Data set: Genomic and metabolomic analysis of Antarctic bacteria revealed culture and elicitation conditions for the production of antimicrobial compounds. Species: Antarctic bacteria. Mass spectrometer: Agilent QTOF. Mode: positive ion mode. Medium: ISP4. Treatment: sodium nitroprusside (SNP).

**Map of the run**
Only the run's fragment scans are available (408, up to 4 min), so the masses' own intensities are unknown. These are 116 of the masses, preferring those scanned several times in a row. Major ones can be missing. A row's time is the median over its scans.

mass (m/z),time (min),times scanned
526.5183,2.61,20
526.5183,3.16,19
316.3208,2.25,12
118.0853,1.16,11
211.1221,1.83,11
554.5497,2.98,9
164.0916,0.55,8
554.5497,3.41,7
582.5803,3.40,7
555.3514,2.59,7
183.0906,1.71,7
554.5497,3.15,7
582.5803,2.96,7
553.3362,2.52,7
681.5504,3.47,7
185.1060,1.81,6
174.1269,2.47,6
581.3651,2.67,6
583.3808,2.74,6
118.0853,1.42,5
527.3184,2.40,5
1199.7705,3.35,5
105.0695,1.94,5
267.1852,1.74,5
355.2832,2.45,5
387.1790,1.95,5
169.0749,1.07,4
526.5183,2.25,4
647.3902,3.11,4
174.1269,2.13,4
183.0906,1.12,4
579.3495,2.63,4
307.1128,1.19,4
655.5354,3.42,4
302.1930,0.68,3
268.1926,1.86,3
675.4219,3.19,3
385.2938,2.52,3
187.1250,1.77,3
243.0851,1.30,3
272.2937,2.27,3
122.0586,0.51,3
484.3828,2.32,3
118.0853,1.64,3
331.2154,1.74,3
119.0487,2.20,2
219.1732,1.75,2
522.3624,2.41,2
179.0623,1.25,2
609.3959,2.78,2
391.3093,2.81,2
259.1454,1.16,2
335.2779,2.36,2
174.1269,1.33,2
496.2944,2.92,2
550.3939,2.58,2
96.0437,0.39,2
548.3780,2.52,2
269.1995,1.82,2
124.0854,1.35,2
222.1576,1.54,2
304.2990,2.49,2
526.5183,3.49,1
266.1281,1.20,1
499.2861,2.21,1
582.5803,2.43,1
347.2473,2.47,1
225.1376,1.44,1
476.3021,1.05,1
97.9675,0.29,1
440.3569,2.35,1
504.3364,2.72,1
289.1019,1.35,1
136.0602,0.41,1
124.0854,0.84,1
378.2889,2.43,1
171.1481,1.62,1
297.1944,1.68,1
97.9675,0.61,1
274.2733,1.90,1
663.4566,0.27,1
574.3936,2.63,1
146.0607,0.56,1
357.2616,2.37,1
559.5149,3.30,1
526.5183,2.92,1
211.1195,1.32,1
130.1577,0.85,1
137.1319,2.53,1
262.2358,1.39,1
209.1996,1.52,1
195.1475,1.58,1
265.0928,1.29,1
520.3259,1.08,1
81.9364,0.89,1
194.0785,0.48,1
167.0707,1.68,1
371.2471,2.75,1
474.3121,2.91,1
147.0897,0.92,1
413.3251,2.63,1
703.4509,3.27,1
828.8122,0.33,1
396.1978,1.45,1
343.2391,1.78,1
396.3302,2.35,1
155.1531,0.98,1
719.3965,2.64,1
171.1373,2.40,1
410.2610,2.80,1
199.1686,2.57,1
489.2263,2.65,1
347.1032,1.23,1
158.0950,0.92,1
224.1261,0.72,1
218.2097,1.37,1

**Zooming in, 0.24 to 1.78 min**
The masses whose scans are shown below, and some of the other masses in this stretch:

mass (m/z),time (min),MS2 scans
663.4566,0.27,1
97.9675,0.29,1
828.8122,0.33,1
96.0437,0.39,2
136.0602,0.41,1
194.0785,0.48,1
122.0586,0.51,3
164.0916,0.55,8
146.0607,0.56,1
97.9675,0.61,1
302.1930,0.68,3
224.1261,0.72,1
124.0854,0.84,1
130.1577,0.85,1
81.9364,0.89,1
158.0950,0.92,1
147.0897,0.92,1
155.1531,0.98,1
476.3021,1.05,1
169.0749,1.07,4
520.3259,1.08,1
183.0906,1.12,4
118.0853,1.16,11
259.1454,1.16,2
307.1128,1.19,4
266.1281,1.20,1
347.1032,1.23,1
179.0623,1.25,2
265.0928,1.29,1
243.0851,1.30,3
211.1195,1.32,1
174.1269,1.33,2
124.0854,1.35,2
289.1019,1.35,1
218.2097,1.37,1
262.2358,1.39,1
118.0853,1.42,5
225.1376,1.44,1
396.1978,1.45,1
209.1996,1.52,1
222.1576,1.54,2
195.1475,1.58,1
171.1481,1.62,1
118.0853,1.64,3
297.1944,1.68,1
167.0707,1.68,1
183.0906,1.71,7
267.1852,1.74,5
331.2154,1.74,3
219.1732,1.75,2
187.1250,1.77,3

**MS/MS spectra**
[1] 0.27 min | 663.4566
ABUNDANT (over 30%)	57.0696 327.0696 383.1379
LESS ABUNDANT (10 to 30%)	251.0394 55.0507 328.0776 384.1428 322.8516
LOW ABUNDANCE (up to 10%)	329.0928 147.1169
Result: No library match. No formula scored well. Fragments with one fitting formula: 147.1169 C11H15+, 57.0696 C4H9+.

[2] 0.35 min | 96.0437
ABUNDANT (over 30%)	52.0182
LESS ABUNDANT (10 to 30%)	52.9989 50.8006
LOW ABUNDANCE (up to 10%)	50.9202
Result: Ion C5H6NO+, likely [M+H]+ of C5H5NO; structure open.
Candidates for C5H5NO [M+H]+, with the chance of each: Pyridine-N-oxide, [O-][n+]1ccccc1 11% | other 89%
Peak formulas, by exact mass: 52.0182 = C3H2N+ (C2H4O lost)

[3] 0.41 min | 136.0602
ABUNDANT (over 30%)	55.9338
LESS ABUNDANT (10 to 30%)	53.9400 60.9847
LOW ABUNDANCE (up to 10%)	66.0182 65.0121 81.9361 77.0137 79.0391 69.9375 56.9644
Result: Tentative composition C5H6N5+. Some main peaks are unassigned, so the spectrum may be mixed.

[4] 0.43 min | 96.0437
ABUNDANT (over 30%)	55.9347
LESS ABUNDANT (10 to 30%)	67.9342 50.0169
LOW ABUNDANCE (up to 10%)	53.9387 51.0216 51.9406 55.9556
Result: Composition C5H6NO+; not identified further. This scan alone may not settle the call. Some main peaks are unassigned, so the spectrum may be mixed.

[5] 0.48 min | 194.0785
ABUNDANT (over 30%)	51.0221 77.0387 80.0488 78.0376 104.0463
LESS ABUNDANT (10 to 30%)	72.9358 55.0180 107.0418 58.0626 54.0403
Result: Tentative composition C10H12NO3+. This scan alone may not settle the call.
Candidates for C10H11NO3 [M+H]+, with the chance of each: N-methyl-2,3-dihydro-1,4-benzodioxine-3-carboxamide, CNC(=O)C1COc2ccccc2O1 14% | other 86%
Peak formulas, by exact mass: 51.0221 = C4H3+ | 55.0180 = C3H3O+ | 77.0387 = C6H5+ | 80.0488 = C5H6N+

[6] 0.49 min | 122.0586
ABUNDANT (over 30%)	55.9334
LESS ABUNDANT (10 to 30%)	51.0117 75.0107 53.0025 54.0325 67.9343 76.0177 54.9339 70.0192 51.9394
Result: Tentative composition C7H8NO+. This scan alone may not settle the call. Some main peaks are unassigned, so the spectrum may be mixed.

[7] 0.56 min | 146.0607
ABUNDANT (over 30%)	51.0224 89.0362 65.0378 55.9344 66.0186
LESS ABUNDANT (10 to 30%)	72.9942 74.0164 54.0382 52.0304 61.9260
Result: Tentative composition C9H8NO+. This scan alone may not settle the call. Some main peaks are unassigned, so the spectrum may be mixed.

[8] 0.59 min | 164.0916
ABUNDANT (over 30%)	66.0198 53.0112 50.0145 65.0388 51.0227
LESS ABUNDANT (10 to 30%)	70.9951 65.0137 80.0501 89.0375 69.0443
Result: [M+H]+ of C7H9N5; best candidate, uncertain: 6-dimethylaminopurine, CN(C)c1ncnc2nc[nH]c12. This scan alone may not settle the call.
Candidates for C7H9N5 [M+H]+, with the chance of each: 6-dimethylaminopurine, CN(C)c1ncnc2nc[nH]c12 65% | N,N-dimethylpurin-5-amine, CN(C)C12C=NC=NC1=NC=N2 4% | N,N-dimethylpurin-4-amine, CN(C)C12N=CN=CC1=NC=N2 3% | other 28%
Peak formulas, by exact mass: 51.0227 = C4H3+ | 65.0137 = C3HN2+ (C4H9N3 lost) | 69.0443 = C3H5N2+ (C4H5N3 lost) | 80.0501 = C5H6N+ (C2H4N4 lost)

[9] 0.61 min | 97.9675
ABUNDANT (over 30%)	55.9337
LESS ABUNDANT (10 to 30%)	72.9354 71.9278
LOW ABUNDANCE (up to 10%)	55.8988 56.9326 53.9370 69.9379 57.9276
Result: Reads as inorganic or metal-containing ion.

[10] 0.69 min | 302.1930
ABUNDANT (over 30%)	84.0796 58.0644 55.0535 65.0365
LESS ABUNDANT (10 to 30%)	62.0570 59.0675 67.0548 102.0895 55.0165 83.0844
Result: Ion C15H28NO5+, likely [M+H]+ of C15H27NO5; structure open.
Candidates for C15H27NO5 [M+H]+, with the chance of each: CC1(C)CC(OC(=O)CCC(=O)O)CC(C)(C)N1CCO 11% | CC1(C)CC(O)CC(C)(C)N1CCOC(=O)CCC(=O)O 4% | other 85%
Peak formulas, by exact mass: 55.0165 = C3H3O+ | 55.0535 = C4H7+ | 58.0644 = C3H8N+ | 67.0548 = C5H7+ | 83.0844 = C6H11+ | 84.0796 = C5H10N+ | 102.0895 = C5H12NO+

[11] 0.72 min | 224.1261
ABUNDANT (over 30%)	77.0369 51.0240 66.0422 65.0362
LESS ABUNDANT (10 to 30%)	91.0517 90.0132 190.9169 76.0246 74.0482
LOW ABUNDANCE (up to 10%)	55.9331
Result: Composition C12H18NO3+; not identified further. This scan alone may not settle the call. Some main peaks are unassigned, so the spectrum may be mixed.

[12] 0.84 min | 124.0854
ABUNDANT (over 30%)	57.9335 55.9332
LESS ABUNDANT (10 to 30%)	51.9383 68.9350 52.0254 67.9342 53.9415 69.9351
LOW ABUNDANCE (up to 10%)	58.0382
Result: Reads as inorganic or metal-containing ion. This scan alone may not settle the call.

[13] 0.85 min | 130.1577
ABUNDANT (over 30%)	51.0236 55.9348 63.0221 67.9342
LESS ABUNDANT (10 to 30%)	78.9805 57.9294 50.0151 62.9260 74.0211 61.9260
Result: Tentative composition C8H20N+. This scan alone may not settle the call. Some main peaks are unassigned, so the spectrum may be mixed.

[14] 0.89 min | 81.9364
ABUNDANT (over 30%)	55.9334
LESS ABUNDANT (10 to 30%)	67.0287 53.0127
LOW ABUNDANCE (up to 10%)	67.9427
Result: Reads as inorganic or metal-containing ion. This scan alone may not settle the call.

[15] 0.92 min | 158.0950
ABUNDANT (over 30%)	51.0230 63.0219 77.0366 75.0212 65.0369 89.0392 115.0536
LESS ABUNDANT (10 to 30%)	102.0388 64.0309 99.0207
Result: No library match. No formula scored well. Mass differences fit C3H9N to 99.0207. Fragments with one fitting formula: 51.0230 C4H3+.

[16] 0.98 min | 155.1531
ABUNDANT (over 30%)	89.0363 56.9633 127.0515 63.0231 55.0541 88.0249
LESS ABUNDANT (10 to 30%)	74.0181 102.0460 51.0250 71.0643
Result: Composition C9H19N2+; not identified further. This scan alone may not settle the call. Some main peaks are unassigned, so the spectrum may be mixed.

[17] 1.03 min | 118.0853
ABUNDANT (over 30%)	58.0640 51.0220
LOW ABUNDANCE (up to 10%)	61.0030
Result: Composition C5H12NO2+; not identified further.
Peak formulas, by exact mass: 51.0220 = C4H3+ | 58.0640 = C3H8N+ (C2H4O2 lost)

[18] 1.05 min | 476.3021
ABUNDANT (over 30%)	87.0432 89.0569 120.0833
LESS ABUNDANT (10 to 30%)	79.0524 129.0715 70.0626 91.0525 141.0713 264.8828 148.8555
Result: Tentative composition C20H46NO11+. This scan alone may not settle the call.

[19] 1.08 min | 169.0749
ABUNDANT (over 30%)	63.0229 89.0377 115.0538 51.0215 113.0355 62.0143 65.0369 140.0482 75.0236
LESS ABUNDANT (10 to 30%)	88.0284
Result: [M+H]+ of C11H8N2; best candidate, uncertain: Norharman, c1ccc2c(c1)[nH]c1cnccc12.
Candidates for C11H8N2 [M+H]+, with the chance of each: Norharman, c1ccc2c(c1)[nH]c1cnccc12 52% | C1=Cc2c[nH]c3cccc(c23)C=N1 4% | other 44%
Peak formulas, by exact mass: 51.0215 = C4H3+ | 63.0229 = C5H3+ | 65.0369 = C5H5+ | 89.0377 = C7H5+ (C4H4N2 lost) | 115.0538 = C9H7+ (C2H2N2 lost) | 140.0482 = C10H6N+ (CH3N lost)

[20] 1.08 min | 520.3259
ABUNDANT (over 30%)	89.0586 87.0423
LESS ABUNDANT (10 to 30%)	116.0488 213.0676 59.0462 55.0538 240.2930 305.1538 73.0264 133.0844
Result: Tentative composition C22H50NO12+. This scan alone may not settle the call.
Peak formulas, by exact mass: 55.0538 = C4H7+ | 87.0423 = C4H7O2+ | 89.0586 = C4H9O2+ | 133.0844 = C6H13O3+

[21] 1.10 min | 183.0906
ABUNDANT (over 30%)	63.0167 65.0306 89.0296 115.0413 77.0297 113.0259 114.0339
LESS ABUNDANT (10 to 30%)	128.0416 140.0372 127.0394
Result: Tentative composition C12H11N2+. This scan alone may not settle the call. Some main peaks are unassigned, so the spectrum may be mixed.

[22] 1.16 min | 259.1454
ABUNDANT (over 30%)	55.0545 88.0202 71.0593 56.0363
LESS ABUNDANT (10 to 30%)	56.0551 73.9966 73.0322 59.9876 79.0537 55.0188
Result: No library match. No formula scored well. Fragments with one fitting formula: 71.0593 C3H7N2+, 55.0545 C4H7+, 55.0188 C3H3O+.

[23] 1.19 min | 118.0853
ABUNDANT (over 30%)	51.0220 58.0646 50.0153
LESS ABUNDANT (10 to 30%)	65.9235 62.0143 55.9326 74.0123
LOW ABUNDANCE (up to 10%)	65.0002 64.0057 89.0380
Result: Tentative composition C5H12NO2+.
Peak formulas, by exact mass: 51.0220 = C4H3+ | 58.0646 = C3H8N+ (C2H4O2 lost)

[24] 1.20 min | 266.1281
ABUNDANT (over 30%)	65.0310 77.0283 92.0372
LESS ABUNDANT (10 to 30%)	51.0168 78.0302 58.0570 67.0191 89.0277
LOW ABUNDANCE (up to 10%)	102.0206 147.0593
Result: Composition C16H16N3O+; not identified further. This scan alone may not settle the call. Some main peaks are unassigned, so the spectrum may be mixed.

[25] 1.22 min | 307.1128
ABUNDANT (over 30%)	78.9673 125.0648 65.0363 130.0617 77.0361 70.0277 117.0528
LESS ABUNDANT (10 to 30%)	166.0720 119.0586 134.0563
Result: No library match. No formula scored well. Fragments with one fitting formula: 117.0528 C5H9O3+, 70.0277 C3H4NO+.

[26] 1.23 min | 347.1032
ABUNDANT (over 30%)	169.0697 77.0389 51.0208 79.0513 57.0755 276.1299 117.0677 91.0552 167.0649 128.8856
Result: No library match. No formula scored well. Fragments with one fitting formula: 77.0389 C6H5+.

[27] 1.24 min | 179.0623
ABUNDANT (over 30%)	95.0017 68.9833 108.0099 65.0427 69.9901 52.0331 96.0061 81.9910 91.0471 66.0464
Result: Tentative composition C9H11N2S+. This scan alone may not settle the call. Some main peaks are unassigned, so the spectrum may be mixed.

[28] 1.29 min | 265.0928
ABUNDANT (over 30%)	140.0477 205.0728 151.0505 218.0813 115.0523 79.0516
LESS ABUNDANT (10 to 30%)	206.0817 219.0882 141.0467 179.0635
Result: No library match. No formula scored well. Mass differences fit CH2O2 to 219.0882, C2H4O2 to 205.0728.

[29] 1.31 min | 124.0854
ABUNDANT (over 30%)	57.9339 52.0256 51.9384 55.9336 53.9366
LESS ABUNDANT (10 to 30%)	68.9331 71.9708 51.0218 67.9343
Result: Reads as inorganic or metal-containing ion. This scan alone may not settle the call.

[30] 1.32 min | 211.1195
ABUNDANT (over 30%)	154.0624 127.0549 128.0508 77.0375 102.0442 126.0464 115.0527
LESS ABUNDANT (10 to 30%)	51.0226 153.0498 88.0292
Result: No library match. No formula scored well.

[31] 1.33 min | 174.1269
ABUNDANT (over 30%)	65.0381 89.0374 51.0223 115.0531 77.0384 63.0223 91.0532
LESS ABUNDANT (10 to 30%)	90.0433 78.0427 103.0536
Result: [M+H]+ of C12H15N; best candidate, uncertain: 2,2,4-Trimethyl-1,2-dihydroquinoline, CC1=CC(C)(C)Nc2ccccc21.
Candidates for C12H15N [M+H]+, with the chance of each: 2,2,4-Trimethyl-1,2-dihydroquinoline, CC1=CC(C)(C)Nc2ccccc21 55% | other 45%
Peak formulas, by exact mass: 51.0223 = C4H3+ | 63.0223 = C5H3+ | 65.0381 = C5H5+ | 77.0384 = C6H5+ (C6H11N lost) | 89.0374 = C7H5+ (C5H11N lost) | 91.0532 = C7H7+ (C5H9N lost) | 103.0536 = C8H7+ (C4H9N lost) | 115.0531 = C9H7+ (C3H9N lost)

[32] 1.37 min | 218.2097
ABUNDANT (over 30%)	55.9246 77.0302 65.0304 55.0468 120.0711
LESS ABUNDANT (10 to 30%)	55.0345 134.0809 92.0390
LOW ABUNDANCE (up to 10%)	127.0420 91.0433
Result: Tentative composition C12H28NO2+. This scan alone may not settle the call. Some main peaks are unassigned, so the spectrum may be mixed.

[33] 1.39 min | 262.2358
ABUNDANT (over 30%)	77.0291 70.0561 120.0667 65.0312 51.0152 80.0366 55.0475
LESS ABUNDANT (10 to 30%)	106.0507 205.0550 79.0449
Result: Tentative composition C14H32NO3+. This scan alone may not settle the call. Some main peaks are unassigned, so the spectrum may be mixed.

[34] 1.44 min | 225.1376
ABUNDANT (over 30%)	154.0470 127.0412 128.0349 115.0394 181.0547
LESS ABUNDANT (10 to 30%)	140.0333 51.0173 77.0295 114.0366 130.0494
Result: Composition C15H17N2+; not identified further. This scan alone may not settle the call. Some main peaks are unassigned, so the spectrum may be mixed.

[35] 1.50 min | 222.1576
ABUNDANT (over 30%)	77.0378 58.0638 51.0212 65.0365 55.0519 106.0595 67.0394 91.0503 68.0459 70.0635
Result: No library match. No formula scored well. Fragments with one fitting formula: 70.0635 C4H8N+, 58.0638 C3H8N+. Commonly read as 70.0635 (proline immonium), though other structures fit.

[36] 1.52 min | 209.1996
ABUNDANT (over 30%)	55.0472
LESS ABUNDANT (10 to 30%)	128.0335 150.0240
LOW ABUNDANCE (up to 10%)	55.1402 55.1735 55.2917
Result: Composition C13H25N2+; not identified further. This scan alone may not settle the call. Some main peaks are unassigned, so the spectrum may be mixed.

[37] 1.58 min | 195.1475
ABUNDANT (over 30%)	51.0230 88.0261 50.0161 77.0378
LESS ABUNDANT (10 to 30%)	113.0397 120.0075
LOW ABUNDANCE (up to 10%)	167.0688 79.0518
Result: Tentative composition C11H19N2O+. This scan alone may not settle the call.
Peak formulas, by exact mass: 51.0230 = C4H3+ | 77.0378 = C6H5+

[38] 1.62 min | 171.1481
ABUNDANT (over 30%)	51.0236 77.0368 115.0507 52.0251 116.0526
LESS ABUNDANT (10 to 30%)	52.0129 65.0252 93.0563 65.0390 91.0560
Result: Ion C9H19N2O+, likely [M+H]+ of C9H18N2O; structure open. This scan alone may not settle the call.
Peak formulas, by exact mass: 51.0236 = C4H3+ | 65.0390 = C5H5+ | 77.0368 = C6H5+

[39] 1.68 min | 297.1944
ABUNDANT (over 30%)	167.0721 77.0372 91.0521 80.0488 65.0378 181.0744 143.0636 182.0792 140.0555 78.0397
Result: Tentative composition C19H25N2O+. This scan alone may not settle the call.

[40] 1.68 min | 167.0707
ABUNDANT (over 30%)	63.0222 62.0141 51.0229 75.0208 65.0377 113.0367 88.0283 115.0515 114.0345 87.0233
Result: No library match. Tentative formulas, best first: C9H11O3+, score 0.62. If C9H11O3+: fragment formulas: 113.0367 C9H5+, 65.0377 C5H5+, 63.0222 C5H3+, 51.0229 C4H3+.

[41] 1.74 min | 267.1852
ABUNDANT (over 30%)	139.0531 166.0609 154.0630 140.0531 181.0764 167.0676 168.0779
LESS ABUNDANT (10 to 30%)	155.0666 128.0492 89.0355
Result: Probably not a sample metabolite as such: calcium adduct ion, CaC14H29NO+.

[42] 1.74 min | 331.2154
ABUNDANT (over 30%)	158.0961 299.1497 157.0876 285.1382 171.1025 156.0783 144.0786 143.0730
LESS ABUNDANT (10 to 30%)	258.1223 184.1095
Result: [M]+ of C23H27N2; best candidate, uncertain: CN1C(=CC2=[N+](C)c3ccccc3C2(C)C)C(C)(C)c2ccccc21. Some main peaks are unassigned, so the spectrum may be mixed.

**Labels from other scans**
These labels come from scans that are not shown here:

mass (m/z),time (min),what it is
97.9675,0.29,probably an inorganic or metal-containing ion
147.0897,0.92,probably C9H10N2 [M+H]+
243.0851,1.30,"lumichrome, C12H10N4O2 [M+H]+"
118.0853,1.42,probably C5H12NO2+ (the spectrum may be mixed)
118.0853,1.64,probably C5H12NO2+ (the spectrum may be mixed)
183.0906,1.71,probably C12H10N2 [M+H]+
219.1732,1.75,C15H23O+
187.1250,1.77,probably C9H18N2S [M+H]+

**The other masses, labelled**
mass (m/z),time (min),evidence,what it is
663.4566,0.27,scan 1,unknown
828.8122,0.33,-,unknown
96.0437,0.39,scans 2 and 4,probably C5H5NO [M+H]+
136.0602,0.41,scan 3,tentatively C5H6N5+ (the spectrum may be mixed)
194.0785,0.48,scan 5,tentatively C10H12NO3+
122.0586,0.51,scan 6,tentatively C7H8NO+ (the spectrum may be mixed)
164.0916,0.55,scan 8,"tentatively 6-dimethylaminopurine, C7H9N5 [M+H]+"
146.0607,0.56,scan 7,tentatively C9H8NO+ (the spectrum may be mixed)
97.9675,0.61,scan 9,probably an inorganic or metal-containing ion
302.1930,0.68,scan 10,probably C15H27NO5 [M+H]+
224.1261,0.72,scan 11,probably C12H18NO3+ (the spectrum may be mixed)
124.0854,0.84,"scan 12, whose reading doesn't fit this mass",unknown
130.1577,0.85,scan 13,tentatively C8H20N+ (the spectrum may be mixed)
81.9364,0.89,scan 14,probably an inorganic or metal-containing ion
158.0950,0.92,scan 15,unknown
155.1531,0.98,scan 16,probably C9H19N2+ (the spectrum may be mixed)
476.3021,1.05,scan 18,tentatively C20H46NO11+
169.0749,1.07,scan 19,"tentatively Norharman, C11H8N2 [M+H]+"
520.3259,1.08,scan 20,tentatively C22H50NO12+
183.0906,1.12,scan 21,tentatively C12H11N2+ (the spectrum may be mixed)
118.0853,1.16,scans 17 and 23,C5H12NO2+
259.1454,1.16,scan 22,unknown
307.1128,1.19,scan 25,unknown
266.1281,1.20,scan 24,probably C16H16N3O+ (the spectrum may be mixed)
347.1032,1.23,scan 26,unknown
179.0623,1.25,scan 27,tentatively C9H11N2S+ (the spectrum may be mixed)
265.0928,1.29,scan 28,unknown
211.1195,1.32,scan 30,unknown
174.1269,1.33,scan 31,"tentatively 2,2,4-Trimethyl-1,2-dihydroquinoline, C12H15N [M+H]+, usually a lab contaminant"
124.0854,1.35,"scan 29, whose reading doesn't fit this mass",unknown
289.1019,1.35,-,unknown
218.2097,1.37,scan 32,tentatively C12H28NO2+ (the spectrum may be mixed)
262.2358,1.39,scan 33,tentatively C14H32NO3+ (the spectrum may be mixed)
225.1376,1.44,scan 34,probably C15H17N2+ (the spectrum may be mixed)
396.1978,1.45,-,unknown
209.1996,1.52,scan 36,probably C13H25N2+ (the spectrum may be mixed)
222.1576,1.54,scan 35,unknown
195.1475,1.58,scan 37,tentatively C11H19N2O+
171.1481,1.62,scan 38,probably C9H18N2O [M+H]+
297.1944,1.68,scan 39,tentatively C19H25N2O+
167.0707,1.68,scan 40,unknown
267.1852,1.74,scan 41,probably a calcium adduct ion
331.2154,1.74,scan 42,"tentatively CN1C(=CC2=[N+](C)c3ccccc3C2(C)C)C(C)(C)c2ccccc21, C23H27N2 [M]+ (the spectrum may be mixed), usually a lab contaminant"